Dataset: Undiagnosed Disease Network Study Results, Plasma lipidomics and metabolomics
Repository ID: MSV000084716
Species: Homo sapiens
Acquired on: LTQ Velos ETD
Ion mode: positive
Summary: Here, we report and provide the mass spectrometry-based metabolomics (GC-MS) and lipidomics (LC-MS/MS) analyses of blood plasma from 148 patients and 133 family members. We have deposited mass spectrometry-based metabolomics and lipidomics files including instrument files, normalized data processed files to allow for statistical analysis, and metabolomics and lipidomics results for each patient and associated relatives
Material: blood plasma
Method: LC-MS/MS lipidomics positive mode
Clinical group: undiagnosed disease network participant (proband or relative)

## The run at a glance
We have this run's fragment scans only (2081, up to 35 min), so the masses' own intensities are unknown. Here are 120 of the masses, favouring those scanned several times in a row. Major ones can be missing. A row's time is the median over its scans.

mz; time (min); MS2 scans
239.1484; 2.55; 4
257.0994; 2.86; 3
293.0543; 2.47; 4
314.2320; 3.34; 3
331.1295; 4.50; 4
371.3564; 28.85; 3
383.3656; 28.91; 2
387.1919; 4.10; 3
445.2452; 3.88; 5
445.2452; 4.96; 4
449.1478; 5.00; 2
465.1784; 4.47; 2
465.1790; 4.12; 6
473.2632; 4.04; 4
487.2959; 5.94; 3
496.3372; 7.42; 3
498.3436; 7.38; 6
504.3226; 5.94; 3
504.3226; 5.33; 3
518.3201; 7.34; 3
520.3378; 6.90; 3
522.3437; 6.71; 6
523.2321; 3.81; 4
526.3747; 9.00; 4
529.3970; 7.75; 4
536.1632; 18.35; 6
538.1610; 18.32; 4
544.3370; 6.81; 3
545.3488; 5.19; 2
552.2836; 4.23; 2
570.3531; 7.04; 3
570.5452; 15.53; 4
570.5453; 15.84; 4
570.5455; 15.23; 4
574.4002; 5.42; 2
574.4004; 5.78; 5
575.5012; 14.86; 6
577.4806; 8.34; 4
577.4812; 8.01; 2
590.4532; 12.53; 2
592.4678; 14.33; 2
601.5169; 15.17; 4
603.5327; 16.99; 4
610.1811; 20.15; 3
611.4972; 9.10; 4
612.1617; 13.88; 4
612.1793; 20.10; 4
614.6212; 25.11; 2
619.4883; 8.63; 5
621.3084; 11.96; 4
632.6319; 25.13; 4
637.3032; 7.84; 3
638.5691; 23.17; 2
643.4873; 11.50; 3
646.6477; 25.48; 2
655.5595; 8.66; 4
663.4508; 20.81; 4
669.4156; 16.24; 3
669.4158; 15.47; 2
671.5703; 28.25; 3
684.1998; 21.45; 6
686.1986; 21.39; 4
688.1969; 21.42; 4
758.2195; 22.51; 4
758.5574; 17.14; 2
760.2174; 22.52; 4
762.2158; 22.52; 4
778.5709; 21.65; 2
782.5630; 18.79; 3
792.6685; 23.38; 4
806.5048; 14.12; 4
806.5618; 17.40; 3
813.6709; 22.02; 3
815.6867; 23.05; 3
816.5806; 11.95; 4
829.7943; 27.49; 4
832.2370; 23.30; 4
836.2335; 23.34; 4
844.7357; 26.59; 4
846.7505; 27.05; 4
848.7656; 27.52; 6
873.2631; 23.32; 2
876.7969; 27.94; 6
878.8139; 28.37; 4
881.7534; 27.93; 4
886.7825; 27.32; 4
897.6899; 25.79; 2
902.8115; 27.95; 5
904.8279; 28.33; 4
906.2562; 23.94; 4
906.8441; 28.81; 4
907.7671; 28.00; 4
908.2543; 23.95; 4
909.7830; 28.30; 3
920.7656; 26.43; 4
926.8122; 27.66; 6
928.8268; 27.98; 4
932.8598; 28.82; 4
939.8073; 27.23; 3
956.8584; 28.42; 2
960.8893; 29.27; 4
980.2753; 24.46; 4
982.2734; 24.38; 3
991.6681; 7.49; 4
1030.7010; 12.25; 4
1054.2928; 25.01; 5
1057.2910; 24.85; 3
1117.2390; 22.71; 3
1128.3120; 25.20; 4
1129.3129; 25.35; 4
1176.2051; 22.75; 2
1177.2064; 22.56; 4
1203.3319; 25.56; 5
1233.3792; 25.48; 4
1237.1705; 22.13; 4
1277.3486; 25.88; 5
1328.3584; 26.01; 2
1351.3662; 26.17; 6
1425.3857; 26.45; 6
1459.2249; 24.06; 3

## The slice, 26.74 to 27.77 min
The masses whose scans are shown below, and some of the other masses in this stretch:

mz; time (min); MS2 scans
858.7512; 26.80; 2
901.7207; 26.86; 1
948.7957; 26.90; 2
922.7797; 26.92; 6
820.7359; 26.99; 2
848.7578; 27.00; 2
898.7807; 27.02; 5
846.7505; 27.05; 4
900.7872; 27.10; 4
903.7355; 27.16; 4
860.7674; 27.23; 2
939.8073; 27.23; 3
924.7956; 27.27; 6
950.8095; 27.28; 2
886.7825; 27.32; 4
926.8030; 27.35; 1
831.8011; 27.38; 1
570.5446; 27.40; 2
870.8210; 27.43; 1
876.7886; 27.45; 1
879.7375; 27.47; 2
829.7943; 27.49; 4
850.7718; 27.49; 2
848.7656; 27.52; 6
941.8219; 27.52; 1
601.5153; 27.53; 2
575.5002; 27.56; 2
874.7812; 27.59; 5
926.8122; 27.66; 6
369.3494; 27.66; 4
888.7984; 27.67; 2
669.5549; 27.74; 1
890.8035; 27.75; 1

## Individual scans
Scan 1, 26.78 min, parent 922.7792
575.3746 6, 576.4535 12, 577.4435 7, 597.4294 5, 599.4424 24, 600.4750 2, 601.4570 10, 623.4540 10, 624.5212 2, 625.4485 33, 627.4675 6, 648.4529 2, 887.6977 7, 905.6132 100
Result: Tentative composition C59H104NO6+. A better scan would help confirm this. Some main peaks are unassigned, so the spectrum may be mixed.

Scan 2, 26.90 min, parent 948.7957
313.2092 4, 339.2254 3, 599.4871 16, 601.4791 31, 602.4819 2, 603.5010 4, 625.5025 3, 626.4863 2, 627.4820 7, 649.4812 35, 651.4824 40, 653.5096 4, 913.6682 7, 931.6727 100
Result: Tentative composition C61H106NO6+. Likely class: Glycerolipids.
Assigned peaks: 599.4871 C38H65NO4+• | 601.4791 C38H65O5+ | 649.4812 C42H65O5+ | 651.4824 C41H65NO5+•

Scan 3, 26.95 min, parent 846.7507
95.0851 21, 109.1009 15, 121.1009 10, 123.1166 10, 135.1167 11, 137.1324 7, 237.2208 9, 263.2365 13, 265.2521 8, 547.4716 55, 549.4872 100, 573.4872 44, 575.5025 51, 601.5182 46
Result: [M+NH4]+ of TG 50:3, C53H96O6 (rule-based lipid annotation).
Assigned peaks: 95.0851 C7H11+ | 109.1009 C8H13+ | 121.1009 C9H13+ | 123.1166 C9H15+ | 135.1167 C10H15+ | 137.1324 C10H17+ | 237.2208 C16H29O+ | 263.2365 C18H31O+ | 265.2521 C18H33O+ | 547.4716 C35H63O4+ | 549.4872 C35H65O4+ | 573.4872 C37H65O4+ | 575.5025 C37H67O4+ | 601.5182 C39H69O4+

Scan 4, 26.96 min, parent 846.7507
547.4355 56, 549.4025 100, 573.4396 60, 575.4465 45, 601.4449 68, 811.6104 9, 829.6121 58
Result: Tentative composition C53H100NO6+. A better scan would help confirm this. Some main peaks are unassigned, so the spectrum may be mixed.

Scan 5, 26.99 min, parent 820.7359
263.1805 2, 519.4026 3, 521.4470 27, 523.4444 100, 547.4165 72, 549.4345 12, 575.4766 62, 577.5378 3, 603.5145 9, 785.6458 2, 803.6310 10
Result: Composition C51H98NO6+; not identified further. A better scan would help confirm this. Some main peaks are unassigned, so the spectrum may be mixed.

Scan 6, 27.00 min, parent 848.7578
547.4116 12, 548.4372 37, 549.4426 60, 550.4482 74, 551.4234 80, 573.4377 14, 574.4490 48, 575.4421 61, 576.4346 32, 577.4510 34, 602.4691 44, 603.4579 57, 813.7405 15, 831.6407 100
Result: Tentative composition C53H100NO6+. The selected precursor is its M+2 isotope peak.

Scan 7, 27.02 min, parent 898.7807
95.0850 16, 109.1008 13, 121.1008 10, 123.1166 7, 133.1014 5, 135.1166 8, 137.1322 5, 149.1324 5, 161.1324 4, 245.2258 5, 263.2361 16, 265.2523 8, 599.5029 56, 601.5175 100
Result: [M+NH4]+ of TG 54:5, C57H100O6 (rule-based lipid annotation). Only the total of carbons and double bonds is known.
Assigned peaks: 95.0850 C7H11+ | 109.1008 C8H13+ | 121.1008 C9H13+ | 123.1166 C9H15+ | 133.1014 C10H13+ | 135.1166 C10H15+ | 137.1322 C10H17+ | 149.1324 C11H17+ | 161.1324 C12H17+ | 245.2258 C18H29+ | 263.2361 C18H31O+ | 265.2523 C18H33O+ | 599.5029 C39H67O4+ | 601.5175 C39H69O4+

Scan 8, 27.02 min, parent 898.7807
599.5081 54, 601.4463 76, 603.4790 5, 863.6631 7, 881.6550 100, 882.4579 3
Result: Tentative composition C57H104NO6+.
Assigned peaks: 601.4463 C37H61O6+

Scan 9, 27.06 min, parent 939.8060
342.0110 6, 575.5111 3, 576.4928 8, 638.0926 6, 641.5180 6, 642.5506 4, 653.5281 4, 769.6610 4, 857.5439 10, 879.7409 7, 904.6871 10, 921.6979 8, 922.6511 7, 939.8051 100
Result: Tentative composition C59H107N2O6+. This ion alone may not settle the call.

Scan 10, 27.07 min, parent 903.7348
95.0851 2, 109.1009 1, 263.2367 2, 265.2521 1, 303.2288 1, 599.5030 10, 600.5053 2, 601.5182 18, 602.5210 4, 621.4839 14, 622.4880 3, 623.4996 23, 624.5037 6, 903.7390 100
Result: C57H100NaO6+; most likely C57H100O6 as [M+Na]+. No structure assigned.
Assigned peaks: 95.0851 C7H11+ | 109.1009 C8H13+ | 263.2367 C18H31O+ | 265.2521 C18H33O+ | 303.2288 C18H32NaO2+ | 599.5030 C39H67O4+ | 903.7390 C57H100NaO6+ precursor

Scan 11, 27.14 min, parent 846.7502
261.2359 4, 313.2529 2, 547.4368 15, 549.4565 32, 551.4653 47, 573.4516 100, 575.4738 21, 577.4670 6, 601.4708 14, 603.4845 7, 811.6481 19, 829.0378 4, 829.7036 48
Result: Tentative composition C53H100NO6+. Some main peaks are unassigned, so the spectrum may be mixed.

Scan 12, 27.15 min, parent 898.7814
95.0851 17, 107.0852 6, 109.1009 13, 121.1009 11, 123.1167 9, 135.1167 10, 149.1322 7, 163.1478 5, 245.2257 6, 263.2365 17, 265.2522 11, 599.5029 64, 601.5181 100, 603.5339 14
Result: triacylglycerol; TG 54:5; C57H100O6; [M+NH4]+. Only the total of carbons and double bonds is known.
Assigned peaks: 95.0851 C7H11+ | 107.0852 C8H11+ | 109.1009 C8H13+ | 121.1009 C9H13+ | 123.1167 C9H15+ | 135.1167 C10H15+ | 149.1322 C11H17+ | 163.1478 C12H19+ | 245.2257 C18H29+ | 263.2365 C18H31O+ | 265.2522 C18H33O+ | 599.5029 C39H67O4+ | 601.5181 C39H69O4+ | 603.5339 C39H71O4+

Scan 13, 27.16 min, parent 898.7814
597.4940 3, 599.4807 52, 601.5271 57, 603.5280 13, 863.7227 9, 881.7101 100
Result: Composition C57H104NO6+; not identified further. Some main peaks are unassigned, so the spectrum may be mixed.

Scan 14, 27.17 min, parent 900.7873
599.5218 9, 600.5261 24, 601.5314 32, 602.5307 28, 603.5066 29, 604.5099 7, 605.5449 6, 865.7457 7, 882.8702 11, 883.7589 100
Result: Composition C57H104NO6+; not identified further. The selected precursor is its M+2 isotope peak.

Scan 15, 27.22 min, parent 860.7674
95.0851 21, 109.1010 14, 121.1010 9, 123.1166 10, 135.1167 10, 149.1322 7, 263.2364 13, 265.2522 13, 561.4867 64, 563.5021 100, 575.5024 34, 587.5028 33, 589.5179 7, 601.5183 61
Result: [M+NH4]+ of TG 51:3, C54H98O6 (rule-based lipid annotation).
Assigned peaks: 95.0851 C7H11+ | 109.1010 C8H13+ | 121.1010 C9H13+ | 123.1166 C9H15+ | 135.1167 C10H15+ | 149.1322 C11H17+ | 263.2364 C18H31O+ | 265.2522 C18H33O+ | 561.4867 C36H65O4+ | 563.5021 C36H67O4+ | 575.5024 C37H67O4+ | 587.5028 C38H67O4+ | 589.5179 C38H69O4+ | 601.5183 C39H69O4+

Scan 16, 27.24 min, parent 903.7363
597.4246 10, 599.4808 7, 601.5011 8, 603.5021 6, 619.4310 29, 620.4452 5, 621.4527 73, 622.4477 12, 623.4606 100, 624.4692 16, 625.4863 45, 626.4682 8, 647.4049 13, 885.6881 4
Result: Composition C57H100NaO6+; not identified further. A better scan would help confirm this.

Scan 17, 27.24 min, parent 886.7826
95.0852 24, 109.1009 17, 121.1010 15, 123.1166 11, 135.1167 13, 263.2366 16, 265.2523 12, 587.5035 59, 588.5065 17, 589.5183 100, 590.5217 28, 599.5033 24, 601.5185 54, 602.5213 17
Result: [M+NH4]+ of TG 53:4, C56H100O6 (rule-based lipid annotation). Only the total of carbons and double bonds is known.
Assigned peaks: 95.0852 C7H11+ | 109.1009 C8H13+ | 121.1010 C9H13+ | 123.1166 C9H15+ | 135.1167 C10H15+ | 263.2366 C18H31O+ | 265.2523 C18H33O+ | 587.5035 C38H67O4+ | 589.5183 C38H69O4+ | 599.5033 C39H67O4+ | 601.5185 C39H69O4+

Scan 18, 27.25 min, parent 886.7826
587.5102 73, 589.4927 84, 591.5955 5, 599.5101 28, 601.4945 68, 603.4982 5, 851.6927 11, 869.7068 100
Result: Tentative composition C56H104NO6+. Some main peaks are unassigned, so the spectrum may be mixed.

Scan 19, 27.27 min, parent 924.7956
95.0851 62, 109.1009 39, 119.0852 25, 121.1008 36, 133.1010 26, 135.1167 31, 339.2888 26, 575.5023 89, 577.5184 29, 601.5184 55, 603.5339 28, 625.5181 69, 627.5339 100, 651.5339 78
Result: Lipid: TG 56:6 (C59H102O6, [M+NH4]+). Sum composition; the individual chains are not resolved.
Assigned peaks: 95.0851 C7H11+ | 109.1009 C8H13+ | 119.0852 C9H11+ | 121.1008 C9H13+ | 133.1010 C10H13+ | 135.1167 C10H15+ | 339.2888 C21H39O3+ | 575.5023 C37H67O4+ | 577.5184 C37H69O4+ | 601.5184 C39H69O4+ | 603.5339 C39H71O4+ | 625.5181 C41H69O4+ | 627.5339 C41H71O4+ | 651.5339 C43H71O4+

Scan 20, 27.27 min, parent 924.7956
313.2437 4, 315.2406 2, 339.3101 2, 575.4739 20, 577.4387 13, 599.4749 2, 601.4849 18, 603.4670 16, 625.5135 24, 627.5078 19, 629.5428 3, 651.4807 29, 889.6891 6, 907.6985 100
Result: Tentative composition C59H106NO6+. Some main peaks are unassigned, so the spectrum may be mixed.

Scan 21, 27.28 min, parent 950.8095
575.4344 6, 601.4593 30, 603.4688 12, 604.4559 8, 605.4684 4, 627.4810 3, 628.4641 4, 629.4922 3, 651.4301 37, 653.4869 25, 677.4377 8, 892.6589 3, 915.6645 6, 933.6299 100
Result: Tentative composition C61H106NO6+. The selected precursor is its M+2 isotope peak.

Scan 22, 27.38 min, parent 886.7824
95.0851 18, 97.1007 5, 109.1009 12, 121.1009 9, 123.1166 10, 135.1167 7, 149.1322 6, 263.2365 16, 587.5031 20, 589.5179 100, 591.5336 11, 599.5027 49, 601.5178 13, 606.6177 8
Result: Lipid: TG 53:4 (C56H100O6, [M+NH4]+).
Assigned peaks: 95.0851 C7H11+ | 97.1007 C7H13+ | 109.1009 C8H13+ | 121.1009 C9H13+ | 123.1166 C9H15+ | 135.1167 C10H15+ | 149.1322 C11H17+ | 263.2365 C18H31O+ | 587.5031 C38H67O4+ | 589.5179 C38H69O4+ | 591.5336 C38H71O4+ | 599.5027 C39H67O4+ | 601.5178 C39H69O4+ | 606.6177 C40H80NO2+

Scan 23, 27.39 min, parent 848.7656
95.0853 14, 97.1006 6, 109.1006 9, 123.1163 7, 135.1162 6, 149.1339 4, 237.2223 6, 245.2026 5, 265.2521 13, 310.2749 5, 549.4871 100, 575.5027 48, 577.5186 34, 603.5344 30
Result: Lipid: TG 50:2 (C53H98O6, [M+NH4]+). Sum composition; the individual chains are not resolved.
Assigned peaks: 95.0853 C7H11+ | 97.1006 C7H13+ | 109.1006 C8H13+ | 123.1163 C9H15+ | 135.1162 C10H15+ | 265.2521 C18H33O+ | 310.2749 C19H36NO2+ | 549.4871 C35H65O4+ | 575.5027 C37H67O4+ | 577.5186 C37H69O4+ | 603.5344 C39H71O4+

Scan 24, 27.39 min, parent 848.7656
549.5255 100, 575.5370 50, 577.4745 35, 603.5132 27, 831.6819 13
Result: Tentative composition C53H102NO6+.
Assigned peaks: 549.5255 C36H69O3+ | 575.5370 C38H71O3+

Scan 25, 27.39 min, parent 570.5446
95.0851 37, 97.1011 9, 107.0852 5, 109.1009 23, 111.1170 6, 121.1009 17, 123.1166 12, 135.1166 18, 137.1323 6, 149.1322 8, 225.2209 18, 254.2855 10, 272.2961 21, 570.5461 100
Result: By mass alone: 149.1322 C11H17+, 137.1323 C10H17+, 135.1166 C10H15+, 123.1166 C9H15+, 121.1009 C9H13+, 111.1170 C8H15+, 109.1009 C8H13+, 107.0852 C8H11+, 97.1011 C7H13+, 95.0851 C7H11+.

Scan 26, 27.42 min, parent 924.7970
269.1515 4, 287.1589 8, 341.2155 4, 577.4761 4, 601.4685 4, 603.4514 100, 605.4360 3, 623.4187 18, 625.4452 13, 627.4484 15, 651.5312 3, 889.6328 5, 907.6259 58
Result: Tentative composition C59H106NO6+.

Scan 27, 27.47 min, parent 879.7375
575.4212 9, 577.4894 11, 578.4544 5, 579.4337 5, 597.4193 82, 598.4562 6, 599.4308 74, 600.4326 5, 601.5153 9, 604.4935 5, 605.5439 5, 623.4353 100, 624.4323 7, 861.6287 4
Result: Composition C55H100NaO6+; not identified further. A better scan would help confirm this.

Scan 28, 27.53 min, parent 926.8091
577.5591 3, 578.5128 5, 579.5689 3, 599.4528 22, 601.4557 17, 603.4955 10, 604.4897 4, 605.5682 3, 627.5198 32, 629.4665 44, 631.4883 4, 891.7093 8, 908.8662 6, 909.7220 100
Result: Tentative composition C59H106NO6+. The selected precursor is its M+2 isotope peak.

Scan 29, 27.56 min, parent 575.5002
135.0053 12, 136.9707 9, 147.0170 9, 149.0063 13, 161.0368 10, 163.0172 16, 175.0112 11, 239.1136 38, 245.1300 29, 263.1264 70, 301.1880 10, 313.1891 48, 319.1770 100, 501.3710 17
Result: Composition C37H67O4+; not identified further. A better scan would help confirm this. Some main peaks are unassigned, so the spectrum may be mixed.

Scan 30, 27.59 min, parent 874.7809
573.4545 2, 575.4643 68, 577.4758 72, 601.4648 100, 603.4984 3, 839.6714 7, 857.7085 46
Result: Composition C55H104NO6+; not identified further. A better scan would help confirm this. Some main peaks are unassigned, so the spectrum may be mixed.

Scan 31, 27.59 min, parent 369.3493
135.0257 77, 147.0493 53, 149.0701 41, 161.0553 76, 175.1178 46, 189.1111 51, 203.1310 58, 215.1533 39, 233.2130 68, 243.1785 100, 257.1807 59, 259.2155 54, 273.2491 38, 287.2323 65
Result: Composition C27H45+; not identified further. A better scan would help confirm this. Some main peaks are unassigned, so the spectrum may be mixed.

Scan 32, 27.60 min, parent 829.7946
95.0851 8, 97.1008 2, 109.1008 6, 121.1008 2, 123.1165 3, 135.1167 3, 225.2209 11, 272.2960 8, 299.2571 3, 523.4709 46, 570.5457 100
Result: By mass alone: 109.1008 C8H13+, 95.0851 C7H11+.

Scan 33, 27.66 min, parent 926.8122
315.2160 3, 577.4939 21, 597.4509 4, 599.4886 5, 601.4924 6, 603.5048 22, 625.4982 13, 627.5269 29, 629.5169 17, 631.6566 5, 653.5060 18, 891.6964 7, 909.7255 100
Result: Composition C59H108NO6+; not identified further. Some main peaks are unassigned, so the spectrum may be mixed.

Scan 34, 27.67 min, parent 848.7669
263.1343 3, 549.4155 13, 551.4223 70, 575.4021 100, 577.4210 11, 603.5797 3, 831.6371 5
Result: Composition C53H102NO6+; not identified further. A better scan would help confirm this. Some main peaks are unassigned, so the spectrum may be mixed.

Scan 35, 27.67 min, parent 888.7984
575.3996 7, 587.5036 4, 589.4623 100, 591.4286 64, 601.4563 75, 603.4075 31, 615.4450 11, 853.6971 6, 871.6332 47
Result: Composition C56H106NO6+; not identified further. A better scan would help confirm this. Some main peaks are unassigned, so the spectrum may be mixed.

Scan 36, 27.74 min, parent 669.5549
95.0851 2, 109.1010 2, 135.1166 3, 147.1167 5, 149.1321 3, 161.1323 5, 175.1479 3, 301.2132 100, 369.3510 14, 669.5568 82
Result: A weak lead: CE 18:3, C45H74O2, [M+Na]+.
Assigned peaks: 147.1167 C11H15+ | 161.1323 C12H17+ | 301.2132 C18H30NaO2+ | 369.3510 C27H45+ | 669.5568 C45H74NaO2+ precursor

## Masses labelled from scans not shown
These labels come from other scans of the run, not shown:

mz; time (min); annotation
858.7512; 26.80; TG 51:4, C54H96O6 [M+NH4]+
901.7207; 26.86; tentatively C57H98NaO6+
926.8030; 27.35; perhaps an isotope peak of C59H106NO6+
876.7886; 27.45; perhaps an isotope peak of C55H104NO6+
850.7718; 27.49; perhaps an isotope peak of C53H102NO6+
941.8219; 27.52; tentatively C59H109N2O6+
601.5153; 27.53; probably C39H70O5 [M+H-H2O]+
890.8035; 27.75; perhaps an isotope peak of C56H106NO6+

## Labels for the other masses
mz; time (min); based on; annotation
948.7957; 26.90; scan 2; tentatively C61H106NO6+
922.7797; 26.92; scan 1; tentatively C59H104NO6+ (the spectrum may be mixed)
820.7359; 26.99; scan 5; probably C51H98NO6+ (the spectrum may be mixed)
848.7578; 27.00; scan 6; perhaps an isotope peak of C53H100NO6+
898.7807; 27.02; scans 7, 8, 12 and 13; TG 54:5, C57H100O6 [M+NH4]+
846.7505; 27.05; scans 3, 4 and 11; TG 50:3, C53H96O6 [M+NH4]+
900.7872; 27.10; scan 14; perhaps an isotope peak of C57H104NO6+
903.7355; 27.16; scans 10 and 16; probably C57H100O6 [M+Na]+
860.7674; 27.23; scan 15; TG 51:3, C54H98O6 [M+NH4]+
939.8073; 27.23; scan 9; tentatively C59H107N2O6+
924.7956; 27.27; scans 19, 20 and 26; TG 56:6, C59H102O6 [M+NH4]+
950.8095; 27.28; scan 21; perhaps an isotope peak of C61H106NO6+
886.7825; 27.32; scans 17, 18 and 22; TG 53:4, C56H100O6 [M+NH4]+
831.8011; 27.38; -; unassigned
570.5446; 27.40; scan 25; unassigned
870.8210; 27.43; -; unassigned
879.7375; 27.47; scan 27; probably C55H100NaO6+
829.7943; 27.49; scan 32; unassigned
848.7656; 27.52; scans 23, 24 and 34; TG 50:2, C53H98O6 [M+NH4]+
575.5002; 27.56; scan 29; probably C37H67O4+ (the spectrum may be mixed)
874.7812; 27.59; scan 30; probably C55H104NO6+ (the spectrum may be mixed)
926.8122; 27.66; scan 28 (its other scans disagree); perhaps an isotope peak of C59H106NO6+
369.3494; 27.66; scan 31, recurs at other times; probably C27H45+ (the spectrum may be mixed) (perhaps background, or a peak's tail)
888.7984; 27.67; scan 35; probably C56H106NO6+ (the spectrum may be mixed)
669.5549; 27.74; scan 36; tentatively CE 18:3, C45H74O2 [M+Na]+